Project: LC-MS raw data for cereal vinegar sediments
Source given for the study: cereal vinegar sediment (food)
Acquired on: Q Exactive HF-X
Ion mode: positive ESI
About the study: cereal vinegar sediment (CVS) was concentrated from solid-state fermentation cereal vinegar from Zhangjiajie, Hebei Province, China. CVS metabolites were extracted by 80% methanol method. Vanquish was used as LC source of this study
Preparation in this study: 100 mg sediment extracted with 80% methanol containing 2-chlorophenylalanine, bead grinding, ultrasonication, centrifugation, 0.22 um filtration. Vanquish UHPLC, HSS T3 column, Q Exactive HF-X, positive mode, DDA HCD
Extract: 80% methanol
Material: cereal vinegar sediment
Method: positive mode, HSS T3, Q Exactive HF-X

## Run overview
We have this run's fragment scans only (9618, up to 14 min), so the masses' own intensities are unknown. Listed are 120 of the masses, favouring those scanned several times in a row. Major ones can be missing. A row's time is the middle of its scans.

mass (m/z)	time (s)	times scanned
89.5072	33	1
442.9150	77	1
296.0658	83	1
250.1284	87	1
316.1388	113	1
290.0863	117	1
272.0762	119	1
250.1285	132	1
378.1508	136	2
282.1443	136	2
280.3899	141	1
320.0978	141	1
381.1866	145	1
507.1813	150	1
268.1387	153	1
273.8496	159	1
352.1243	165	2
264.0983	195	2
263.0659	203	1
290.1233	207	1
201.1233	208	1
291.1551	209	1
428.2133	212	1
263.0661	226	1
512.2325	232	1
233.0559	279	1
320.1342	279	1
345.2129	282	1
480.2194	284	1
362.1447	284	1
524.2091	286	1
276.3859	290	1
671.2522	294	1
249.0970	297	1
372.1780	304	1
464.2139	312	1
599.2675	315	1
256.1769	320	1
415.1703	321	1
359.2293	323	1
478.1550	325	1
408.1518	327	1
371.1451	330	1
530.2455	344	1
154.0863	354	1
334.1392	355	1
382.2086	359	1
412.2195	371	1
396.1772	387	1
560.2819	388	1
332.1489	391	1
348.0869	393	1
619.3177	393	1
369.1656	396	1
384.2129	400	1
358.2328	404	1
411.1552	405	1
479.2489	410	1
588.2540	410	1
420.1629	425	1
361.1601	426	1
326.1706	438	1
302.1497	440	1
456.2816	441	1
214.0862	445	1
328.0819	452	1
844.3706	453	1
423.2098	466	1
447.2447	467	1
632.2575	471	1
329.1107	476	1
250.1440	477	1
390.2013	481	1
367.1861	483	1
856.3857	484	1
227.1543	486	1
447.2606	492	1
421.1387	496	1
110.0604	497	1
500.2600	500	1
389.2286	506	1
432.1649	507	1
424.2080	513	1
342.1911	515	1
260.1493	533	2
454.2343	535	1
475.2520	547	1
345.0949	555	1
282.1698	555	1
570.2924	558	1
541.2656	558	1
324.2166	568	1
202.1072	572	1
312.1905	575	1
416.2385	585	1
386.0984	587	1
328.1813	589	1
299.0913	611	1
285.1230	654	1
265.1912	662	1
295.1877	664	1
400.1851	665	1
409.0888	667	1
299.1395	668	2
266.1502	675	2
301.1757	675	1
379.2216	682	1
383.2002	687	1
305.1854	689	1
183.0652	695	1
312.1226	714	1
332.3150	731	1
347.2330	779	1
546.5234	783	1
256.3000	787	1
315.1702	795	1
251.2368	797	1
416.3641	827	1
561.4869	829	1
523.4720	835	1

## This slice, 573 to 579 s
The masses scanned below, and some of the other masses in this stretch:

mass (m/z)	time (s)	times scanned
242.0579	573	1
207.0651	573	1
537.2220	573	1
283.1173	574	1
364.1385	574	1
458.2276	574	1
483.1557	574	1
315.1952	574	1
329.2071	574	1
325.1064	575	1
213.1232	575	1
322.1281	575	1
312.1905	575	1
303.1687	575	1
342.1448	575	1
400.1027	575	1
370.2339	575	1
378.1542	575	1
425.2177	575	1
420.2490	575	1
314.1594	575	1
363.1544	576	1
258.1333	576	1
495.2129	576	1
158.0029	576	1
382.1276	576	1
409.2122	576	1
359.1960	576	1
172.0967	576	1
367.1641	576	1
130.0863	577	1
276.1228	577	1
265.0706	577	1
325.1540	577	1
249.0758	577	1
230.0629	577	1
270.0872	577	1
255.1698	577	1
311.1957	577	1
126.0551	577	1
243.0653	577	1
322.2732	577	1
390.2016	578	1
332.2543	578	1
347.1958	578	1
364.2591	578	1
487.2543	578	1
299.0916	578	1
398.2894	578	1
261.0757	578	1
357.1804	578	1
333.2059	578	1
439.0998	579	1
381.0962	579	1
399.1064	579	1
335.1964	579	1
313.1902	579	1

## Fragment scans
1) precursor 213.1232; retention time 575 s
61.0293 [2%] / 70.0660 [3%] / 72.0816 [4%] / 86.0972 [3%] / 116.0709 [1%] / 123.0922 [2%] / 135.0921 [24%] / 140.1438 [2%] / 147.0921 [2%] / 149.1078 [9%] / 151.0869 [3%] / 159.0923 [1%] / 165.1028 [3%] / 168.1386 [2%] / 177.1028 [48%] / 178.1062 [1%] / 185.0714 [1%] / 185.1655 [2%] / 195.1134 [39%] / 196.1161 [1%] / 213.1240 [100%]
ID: The ion is C10H17N2O3+.
Peak assignments: 70.0660 C4H8N+ | 72.0816 C4H10N+ | 86.0972 C5H12N+ | 135.0921 C8H11N2+ | 147.0921 C9H11N2+ | 149.1078 C9H13N2+ | 151.0869 C8H11N2O+ | 165.1028 C9H13N2O+ | 177.1028 C10H13N2O+ | 195.1134 C10H15N2O2+ | 213.1240 precursor

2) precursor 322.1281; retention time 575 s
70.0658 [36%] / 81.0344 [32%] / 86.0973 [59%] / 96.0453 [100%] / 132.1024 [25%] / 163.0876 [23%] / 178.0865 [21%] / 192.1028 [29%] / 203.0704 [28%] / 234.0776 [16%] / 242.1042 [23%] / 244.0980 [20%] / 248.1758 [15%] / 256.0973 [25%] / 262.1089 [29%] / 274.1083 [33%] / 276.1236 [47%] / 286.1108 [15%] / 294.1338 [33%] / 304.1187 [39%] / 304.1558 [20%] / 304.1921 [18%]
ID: The ion is C16H20NO6+.
Peak assignments: 70.0658 C4H8N+ | 81.0344 C5H5O+ | 86.0973 C5H12N+ | 96.0453 C5H6NO+ | 132.1024 C6H14NO2+ | 178.0865 C10H12NO2+ | 192.1028 C11H14NO2+ | 203.0704 C12H11O3+ | 234.0776 C12H12NO4+ | 242.1042 C11H16NO5+ | 244.0980 C14H14NO3+ | 256.0973 C15H14NO3+ | 262.1089 C14H16NO4+ | 274.1083 C15H16NO4+ | 276.1236 C15H18NO4+ | 304.1187 C16H18NO5+

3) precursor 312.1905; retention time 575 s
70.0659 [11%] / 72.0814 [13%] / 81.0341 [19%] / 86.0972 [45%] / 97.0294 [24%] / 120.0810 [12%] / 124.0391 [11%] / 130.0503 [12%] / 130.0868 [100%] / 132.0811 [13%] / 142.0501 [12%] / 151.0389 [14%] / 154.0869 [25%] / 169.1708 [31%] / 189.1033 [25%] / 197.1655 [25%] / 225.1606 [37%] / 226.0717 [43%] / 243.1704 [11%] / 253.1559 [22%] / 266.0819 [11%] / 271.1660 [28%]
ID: Low-mass fragments fit 169.1708 C10H21N2+, 142.0501 C6H8NO3+, 132.0811 C9H10N+, 130.0868 C6H12NO2+, 130.0503 C5H8NO3+, 120.0810 C8H10N+, 97.0294 C5H5O2+, 86.0972 C5H12N+, 81.0341 C5H5O+, 72.0814 C4H10N+, 70.0659 C4H8N+. No formula scored well. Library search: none.

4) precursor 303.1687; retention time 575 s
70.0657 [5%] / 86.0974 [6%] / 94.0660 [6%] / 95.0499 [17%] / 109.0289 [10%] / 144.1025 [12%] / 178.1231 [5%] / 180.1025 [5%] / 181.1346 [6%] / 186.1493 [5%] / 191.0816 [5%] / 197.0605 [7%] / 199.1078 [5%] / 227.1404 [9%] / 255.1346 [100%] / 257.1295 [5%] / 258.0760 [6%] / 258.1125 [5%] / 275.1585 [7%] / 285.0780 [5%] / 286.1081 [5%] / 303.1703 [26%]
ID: Tentative composition C15H24N2NaO3+. Another ion of the same compound would help confirm this.

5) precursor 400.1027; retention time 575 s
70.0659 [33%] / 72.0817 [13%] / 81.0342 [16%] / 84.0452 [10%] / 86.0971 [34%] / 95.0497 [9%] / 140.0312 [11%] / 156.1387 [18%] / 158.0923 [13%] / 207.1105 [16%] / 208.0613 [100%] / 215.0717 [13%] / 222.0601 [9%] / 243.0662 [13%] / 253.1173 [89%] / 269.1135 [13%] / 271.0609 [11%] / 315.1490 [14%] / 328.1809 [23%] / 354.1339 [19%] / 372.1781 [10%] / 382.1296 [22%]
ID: Neutral losses: C5H7NO3 to 271.0609. Low-mass fragments fit 156.1387 C9H18NO+, 95.0497 C6H7O+, 86.0971 C5H12N+, 84.0452 C4H6NO+, 81.0342 C5H5O+, 72.0817 C4H10N+, 70.0659 C4H8N+. No formula scored well. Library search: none.

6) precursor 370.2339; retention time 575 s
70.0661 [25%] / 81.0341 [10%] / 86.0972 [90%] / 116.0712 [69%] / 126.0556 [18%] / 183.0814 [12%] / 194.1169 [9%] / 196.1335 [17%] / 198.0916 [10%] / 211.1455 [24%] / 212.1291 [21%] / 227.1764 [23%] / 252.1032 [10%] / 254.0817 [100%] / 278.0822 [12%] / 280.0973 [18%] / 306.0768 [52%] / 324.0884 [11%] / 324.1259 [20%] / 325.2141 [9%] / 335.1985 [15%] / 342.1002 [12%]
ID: Tentative composition C18H32N3O5+.
Peak assignments: 70.0661 C4H8N+ | 81.0341 C5H5O+ | 86.0972 C5H12N+ | 116.0712 C5H10NO2+ | 126.0556 C6H8NO2+ | 183.0814 C13H11O+ | 196.1335 C11H18NO2+ | 198.0916 C13H12NO+ | 211.1455 C11H19N2O2+ | 212.1291 C11H18NO3+ | 227.1764 C12H23N2O2+ | 325.2141 C17H29N2O4+ | 335.1985 C18H27N2O4+

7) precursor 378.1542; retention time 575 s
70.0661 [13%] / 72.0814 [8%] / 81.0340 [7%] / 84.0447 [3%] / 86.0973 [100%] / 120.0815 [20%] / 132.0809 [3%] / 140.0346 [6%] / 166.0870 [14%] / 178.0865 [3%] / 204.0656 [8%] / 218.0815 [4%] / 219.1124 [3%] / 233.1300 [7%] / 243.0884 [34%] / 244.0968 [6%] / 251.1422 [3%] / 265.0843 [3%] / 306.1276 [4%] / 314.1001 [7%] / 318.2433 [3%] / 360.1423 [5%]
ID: Low-mass fragments fit 140.0346 C6H6NO3+, 120.0815 C8H10N+, 86.0973 C5H12N+, 81.0340 C5H5O+, 72.0814 C4H10N+. No formula scored well. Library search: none.

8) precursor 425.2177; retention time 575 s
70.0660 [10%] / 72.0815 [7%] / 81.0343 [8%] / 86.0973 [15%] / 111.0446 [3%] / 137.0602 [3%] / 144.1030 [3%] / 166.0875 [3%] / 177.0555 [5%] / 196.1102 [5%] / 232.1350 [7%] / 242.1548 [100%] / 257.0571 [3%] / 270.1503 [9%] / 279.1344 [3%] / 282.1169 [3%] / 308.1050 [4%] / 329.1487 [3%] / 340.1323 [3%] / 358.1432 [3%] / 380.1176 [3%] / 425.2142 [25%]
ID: Low-mass fragments fit 86.0973 C5H12N+, 81.0343 C5H5O+, 72.0815 C4H10N+, 70.0660 C4H8N+. Ranked ion formulas (unconfirmed): C23H29N4O4+ 0.27. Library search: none.

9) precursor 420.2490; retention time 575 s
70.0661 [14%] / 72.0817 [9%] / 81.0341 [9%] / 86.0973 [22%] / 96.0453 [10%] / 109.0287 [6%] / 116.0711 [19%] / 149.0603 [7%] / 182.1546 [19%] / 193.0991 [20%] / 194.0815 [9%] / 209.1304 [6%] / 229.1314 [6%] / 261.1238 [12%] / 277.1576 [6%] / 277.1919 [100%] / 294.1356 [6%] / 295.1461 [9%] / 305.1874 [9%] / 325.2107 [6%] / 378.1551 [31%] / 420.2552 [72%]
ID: Low-mass fragments fit 116.0711 C5H10NO2+, 109.0287 C6H5O2+, 96.0453 C5H6NO+, 86.0973 C5H12N+, 81.0341 C5H5O+, 72.0817 C4H10N+, 70.0661 C4H8N+. No formula scored well. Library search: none.

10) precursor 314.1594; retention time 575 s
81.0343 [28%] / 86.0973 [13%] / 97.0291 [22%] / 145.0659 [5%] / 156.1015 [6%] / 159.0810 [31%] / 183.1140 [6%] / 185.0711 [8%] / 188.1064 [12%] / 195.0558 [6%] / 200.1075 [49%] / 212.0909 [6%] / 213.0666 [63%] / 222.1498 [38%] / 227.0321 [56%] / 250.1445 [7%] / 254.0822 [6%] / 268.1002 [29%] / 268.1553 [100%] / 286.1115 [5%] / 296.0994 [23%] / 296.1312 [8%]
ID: Tentative composition C15H24NO6+. Another ion of the same compound would help confirm this.
Peak assignments: 81.0343 C5H5O+ | 86.0973 C5H12N+ | 97.0291 C5H5O2+ | 145.0659 C10H9O+ | 159.0810 C11H11O+ | 200.1075 C13H14NO+ | 222.1498 C13H20NO2+ | 250.1445 C14H20NO3+ | 268.1553 C14H22NO4+

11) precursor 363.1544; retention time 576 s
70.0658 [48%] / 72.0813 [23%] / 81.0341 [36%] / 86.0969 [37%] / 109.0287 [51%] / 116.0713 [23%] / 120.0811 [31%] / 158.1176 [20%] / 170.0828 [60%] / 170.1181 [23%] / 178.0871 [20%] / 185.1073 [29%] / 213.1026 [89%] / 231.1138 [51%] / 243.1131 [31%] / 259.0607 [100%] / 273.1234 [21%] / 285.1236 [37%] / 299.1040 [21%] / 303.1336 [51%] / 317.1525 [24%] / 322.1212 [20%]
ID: Tentative composition C18H23N2O6+. This scan alone may not settle the call.
Peak assignments: 70.0658 C4H8N+ | 72.0813 C4H10N+ | 81.0341 C5H5O+ | 86.0969 C5H12N+ | 109.0287 C6H5O2+ | 116.0713 C5H10NO2+ | 120.0811 C8H10N+ | 158.1176 C8H16NO2+ | 170.0828 C8H12NO3+ | 170.1181 C9H16NO2+ | 178.0871 C10H12NO2+ | 185.1073 C12H13N2+ | 213.1026 C13H13N2O+ | 231.1138 C13H15N2O2+ | 243.1131 C14H15N2O2+ | 259.0607 C14H11O5+ | 285.1236 C16H17N2O3+ | 299.1040 C16H15N2O4+

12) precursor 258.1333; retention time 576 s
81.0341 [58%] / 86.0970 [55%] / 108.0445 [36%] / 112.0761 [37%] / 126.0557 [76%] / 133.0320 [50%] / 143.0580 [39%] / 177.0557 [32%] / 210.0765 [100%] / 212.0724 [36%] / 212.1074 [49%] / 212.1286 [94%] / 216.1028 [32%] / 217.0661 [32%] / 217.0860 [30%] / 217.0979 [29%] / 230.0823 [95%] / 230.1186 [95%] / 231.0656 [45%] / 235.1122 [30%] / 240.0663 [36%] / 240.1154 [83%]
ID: Tentative composition C12H20NO5+.

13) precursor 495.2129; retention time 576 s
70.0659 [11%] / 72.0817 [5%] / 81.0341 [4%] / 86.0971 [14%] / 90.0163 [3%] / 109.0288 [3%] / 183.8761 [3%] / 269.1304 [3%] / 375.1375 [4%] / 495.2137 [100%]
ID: Low-mass fragments fit 109.0288 C6H5O2+, 86.0971 C5H12N+, 81.0341 C5H5O+, 72.0817 C4H10N+, 70.0659 C4H8N+. No formula scored well. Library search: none.

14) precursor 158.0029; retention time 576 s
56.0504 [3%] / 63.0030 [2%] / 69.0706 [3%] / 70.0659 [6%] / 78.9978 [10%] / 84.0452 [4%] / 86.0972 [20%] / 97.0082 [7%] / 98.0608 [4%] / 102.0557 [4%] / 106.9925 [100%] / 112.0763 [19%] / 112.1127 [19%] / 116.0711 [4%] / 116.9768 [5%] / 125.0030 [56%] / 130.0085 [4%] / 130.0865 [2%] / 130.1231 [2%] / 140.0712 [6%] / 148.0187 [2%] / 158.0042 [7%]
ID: No formula scored well. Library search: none.

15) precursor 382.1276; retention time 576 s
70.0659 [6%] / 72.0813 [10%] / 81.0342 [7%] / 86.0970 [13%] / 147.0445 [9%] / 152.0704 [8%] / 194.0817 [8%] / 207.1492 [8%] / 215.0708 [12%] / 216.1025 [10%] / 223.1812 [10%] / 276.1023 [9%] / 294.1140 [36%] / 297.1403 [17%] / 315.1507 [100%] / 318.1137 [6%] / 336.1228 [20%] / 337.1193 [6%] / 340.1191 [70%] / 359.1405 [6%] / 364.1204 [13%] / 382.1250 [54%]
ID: Neutral losses: C2H2O to 340.1191, CH2O2 to 336.1228. Low-mass fragments fit 86.0970 C5H12N+, 81.0342 C5H5O+, 72.0813 C4H10N+, 70.0659 C4H8N+. No formula scored well. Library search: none.

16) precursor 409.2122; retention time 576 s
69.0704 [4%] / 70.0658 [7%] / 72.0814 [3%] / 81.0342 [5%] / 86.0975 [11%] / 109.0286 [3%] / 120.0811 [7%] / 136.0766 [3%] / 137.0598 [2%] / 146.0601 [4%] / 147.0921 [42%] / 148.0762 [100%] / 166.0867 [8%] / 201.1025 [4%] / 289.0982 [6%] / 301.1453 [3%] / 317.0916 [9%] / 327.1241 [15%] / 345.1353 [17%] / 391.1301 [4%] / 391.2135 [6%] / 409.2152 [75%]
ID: Low-mass fragments fit 147.0921 C9H11N2+, 120.0811 C8H10N+, 70.0658 C4H8N+. Ranked ion formulas (unconfirmed): C24H29N2O4+ 0.41. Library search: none.

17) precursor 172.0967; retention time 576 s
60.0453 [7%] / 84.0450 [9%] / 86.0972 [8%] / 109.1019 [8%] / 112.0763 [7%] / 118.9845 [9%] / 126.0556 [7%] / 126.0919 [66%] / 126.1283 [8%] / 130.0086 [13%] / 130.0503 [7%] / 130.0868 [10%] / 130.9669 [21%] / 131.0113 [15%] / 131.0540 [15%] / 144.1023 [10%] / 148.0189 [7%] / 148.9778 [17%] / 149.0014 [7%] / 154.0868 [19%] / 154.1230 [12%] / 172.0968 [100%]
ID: C8H14NO3+; most likely C8H13NO3 as [M+H]+. No structure assigned.
Peak assignments: 60.0453 C2H6NO+ | 84.0450 C4H6NO+ | 86.0972 C5H12N+ | 112.0763 C6H10NO+ | 126.0556 C6H8NO2+ | 126.0919 C7H12NO+ | 130.0503 C5H8NO3+ | 130.0868 C6H12NO2+ | 144.1023 C7H14NO2+ | 154.0868 C8H12NO2+ | 172.0968 precursor

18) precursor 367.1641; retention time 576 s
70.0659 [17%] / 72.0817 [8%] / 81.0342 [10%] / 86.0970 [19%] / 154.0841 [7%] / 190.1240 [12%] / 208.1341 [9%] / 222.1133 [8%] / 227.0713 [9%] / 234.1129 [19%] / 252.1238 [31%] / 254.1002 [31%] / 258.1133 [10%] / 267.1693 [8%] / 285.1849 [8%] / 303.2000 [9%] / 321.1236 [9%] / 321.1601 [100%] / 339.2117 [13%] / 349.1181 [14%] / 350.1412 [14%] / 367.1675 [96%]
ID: Tentative composition C21H23N2O4+. This scan alone may not settle the call.
Peak assignments: 70.0659 C4H8N+ | 72.0817 C4H10N+ | 81.0342 C5H5O+ | 86.0970 C5H12N+ | 190.1240 C12H16NO+ | 208.1341 C12H18NO2+ | 222.1133 C12H16NO3+ | 227.0713 C14H11O3+ | 234.1129 C13H16NO3+ | 252.1238 C13H18NO4+ | 258.1133 C15H16NO3+ | 321.1236 C19H17N2O3+ | 321.1601 C20H21N2O2+ | 350.1412 C21H20NO4+ | 367.1675 precursor

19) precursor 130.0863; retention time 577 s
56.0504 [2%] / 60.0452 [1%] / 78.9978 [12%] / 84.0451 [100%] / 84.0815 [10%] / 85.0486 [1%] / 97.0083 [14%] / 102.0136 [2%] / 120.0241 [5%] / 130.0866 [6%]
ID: The ion is C6H12NO2+.
Peak assignments: 84.0451 C4H6NO+ | 84.0815 C5H10N+ | 130.0866 precursor

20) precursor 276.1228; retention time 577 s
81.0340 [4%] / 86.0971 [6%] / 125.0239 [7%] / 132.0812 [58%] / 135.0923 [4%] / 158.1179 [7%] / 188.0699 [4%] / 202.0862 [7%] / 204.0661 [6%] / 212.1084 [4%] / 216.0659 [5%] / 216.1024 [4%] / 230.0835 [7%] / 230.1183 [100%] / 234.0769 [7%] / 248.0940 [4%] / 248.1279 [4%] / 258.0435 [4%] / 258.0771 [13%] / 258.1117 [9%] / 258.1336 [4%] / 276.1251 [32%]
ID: The ion is C15H18NO4+.
Peak assignments: 81.0340 C5H5O+ | 86.0971 C5H12N+ | 125.0239 C6H5O3+ | 132.0812 C9H10N+ | 202.0862 C12H12NO2+ | 204.0661 C11H10NO3+ | 212.1084 C14H14NO+ | 216.0659 C12H10NO3+ | 230.1183 C14H16NO2+ | 234.0769 C12H12NO4+ | 276.1251 precursor

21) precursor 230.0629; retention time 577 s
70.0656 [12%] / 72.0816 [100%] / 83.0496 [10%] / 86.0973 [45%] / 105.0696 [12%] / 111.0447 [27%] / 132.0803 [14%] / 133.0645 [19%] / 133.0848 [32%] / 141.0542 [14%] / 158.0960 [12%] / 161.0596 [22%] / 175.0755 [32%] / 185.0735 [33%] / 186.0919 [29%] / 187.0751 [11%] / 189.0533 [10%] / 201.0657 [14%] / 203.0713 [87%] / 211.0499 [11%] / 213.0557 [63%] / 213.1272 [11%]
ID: Low-mass fragments fit 72.0816 C4H10N+, 70.0656 C4H8N+. No formula scored well. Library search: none.

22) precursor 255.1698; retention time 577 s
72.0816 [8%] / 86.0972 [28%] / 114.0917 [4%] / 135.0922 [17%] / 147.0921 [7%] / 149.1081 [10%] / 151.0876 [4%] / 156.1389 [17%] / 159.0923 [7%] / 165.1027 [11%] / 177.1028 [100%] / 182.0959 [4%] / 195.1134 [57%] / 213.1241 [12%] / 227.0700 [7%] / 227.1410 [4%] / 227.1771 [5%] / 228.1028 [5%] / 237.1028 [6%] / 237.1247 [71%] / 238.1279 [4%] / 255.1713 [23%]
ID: Tentative composition C13H23N2O3+.
Peak assignments: 72.0816 C4H10N+ | 86.0972 C5H12N+ | 135.0922 C8H11N2+ | 149.1081 C9H13N2+ | 151.0876 C8H11N2O+ | 156.1389 C9H18NO+ | 159.0923 C10H11N2+ | 165.1027 C9H13N2O+ | 177.1028 C10H13N2O+ | 195.1134 C10H15N2O2+ | 213.1241 C10H17N2O3+ | 227.1410 C11H19N2O3+ | 227.1771 C12H23N2O2+ | 255.1713 precursor

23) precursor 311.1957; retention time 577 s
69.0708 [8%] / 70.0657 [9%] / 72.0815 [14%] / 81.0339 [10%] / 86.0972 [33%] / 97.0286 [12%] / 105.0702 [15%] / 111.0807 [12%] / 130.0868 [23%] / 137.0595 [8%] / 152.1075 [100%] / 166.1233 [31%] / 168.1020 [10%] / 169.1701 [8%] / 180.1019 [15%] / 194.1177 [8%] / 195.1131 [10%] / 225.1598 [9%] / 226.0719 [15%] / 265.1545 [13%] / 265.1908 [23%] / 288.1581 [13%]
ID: Tentative composition C16H27N2O4+.
Peak assignments: 69.0708 C5H9+ | 70.0657 C4H8N+ | 72.0815 C4H10N+ | 81.0339 C5H5O+ | 86.0972 C5H12N+ | 97.0286 C5H5O2+ | 105.0702 C8H9+ | 111.0807 C7H11O+ | 130.0868 C6H12NO2+ | 137.0595 C8H9O2+ | 152.1075 C9H14NO+ | 166.1233 C10H16NO+ | 168.1020 C9H14NO2+ | 169.1701 C10H21N2+ | 180.1019 C10H14NO2+ | 194.1177 C11H16NO2+ | 195.1131 C10H15N2O2+

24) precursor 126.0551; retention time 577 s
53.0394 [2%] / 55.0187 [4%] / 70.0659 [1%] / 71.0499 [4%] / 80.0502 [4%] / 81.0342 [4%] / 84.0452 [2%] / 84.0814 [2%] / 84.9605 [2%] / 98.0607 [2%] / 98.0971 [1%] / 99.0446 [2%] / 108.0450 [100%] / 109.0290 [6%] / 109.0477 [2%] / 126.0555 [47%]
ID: The ion is C6H8NO2+.
Peak assignments: 71.0499 C4H7O+ | 80.0502 C5H6N+ | 108.0450 C6H6NO+ | 109.0290 C6H5O2+ | 126.0555 precursor

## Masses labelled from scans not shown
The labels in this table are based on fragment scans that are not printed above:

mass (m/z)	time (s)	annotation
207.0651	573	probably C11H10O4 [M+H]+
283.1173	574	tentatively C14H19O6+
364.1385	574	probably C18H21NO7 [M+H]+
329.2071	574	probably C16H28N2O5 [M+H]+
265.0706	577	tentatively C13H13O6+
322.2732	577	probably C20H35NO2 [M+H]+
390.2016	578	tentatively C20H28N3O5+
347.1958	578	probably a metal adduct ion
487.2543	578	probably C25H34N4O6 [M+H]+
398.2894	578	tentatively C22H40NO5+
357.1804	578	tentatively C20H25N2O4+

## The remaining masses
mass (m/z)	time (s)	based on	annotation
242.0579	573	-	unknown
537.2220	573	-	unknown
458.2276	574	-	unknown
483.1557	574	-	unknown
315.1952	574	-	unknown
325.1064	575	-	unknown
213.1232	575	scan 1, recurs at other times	C10H17N2O3+ (perhaps background, or a peak's tail)
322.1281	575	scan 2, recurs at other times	C16H20NO6+ (perhaps background, or a peak's tail)
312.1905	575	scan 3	unknown
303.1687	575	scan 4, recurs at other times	tentatively C15H24N2NaO3+ (perhaps background, or a peak's tail)
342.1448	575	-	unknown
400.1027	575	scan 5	unknown
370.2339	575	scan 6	tentatively C18H32N3O5+
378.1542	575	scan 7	unknown
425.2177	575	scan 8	unknown
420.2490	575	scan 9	unknown
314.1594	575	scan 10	tentatively C15H24NO6+
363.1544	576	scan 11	tentatively C18H23N2O6+
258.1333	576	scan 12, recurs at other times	tentatively C12H20NO5+ (perhaps background, or a peak's tail)
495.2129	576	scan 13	unknown
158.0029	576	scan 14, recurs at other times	unknown (perhaps background, or a peak's tail)
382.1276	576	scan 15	unknown
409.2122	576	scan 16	unknown
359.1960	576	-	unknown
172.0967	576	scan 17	probably C8H13NO3 [M+H]+
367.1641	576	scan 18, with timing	tentatively C21H23N2O4+, though it may just be [M+K]+ of the molecule that gives 329.2071 (C16H28N2O5)
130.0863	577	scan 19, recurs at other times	C6H12NO2+ (perhaps background, or a peak's tail)
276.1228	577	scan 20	C15H18NO4+
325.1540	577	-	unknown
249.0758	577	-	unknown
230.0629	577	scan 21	unknown
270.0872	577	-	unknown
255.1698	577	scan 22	tentatively C13H23N2O3+
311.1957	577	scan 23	tentatively C16H27N2O4+
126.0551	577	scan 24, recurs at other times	C6H8NO2+ (perhaps background, or a peak's tail)
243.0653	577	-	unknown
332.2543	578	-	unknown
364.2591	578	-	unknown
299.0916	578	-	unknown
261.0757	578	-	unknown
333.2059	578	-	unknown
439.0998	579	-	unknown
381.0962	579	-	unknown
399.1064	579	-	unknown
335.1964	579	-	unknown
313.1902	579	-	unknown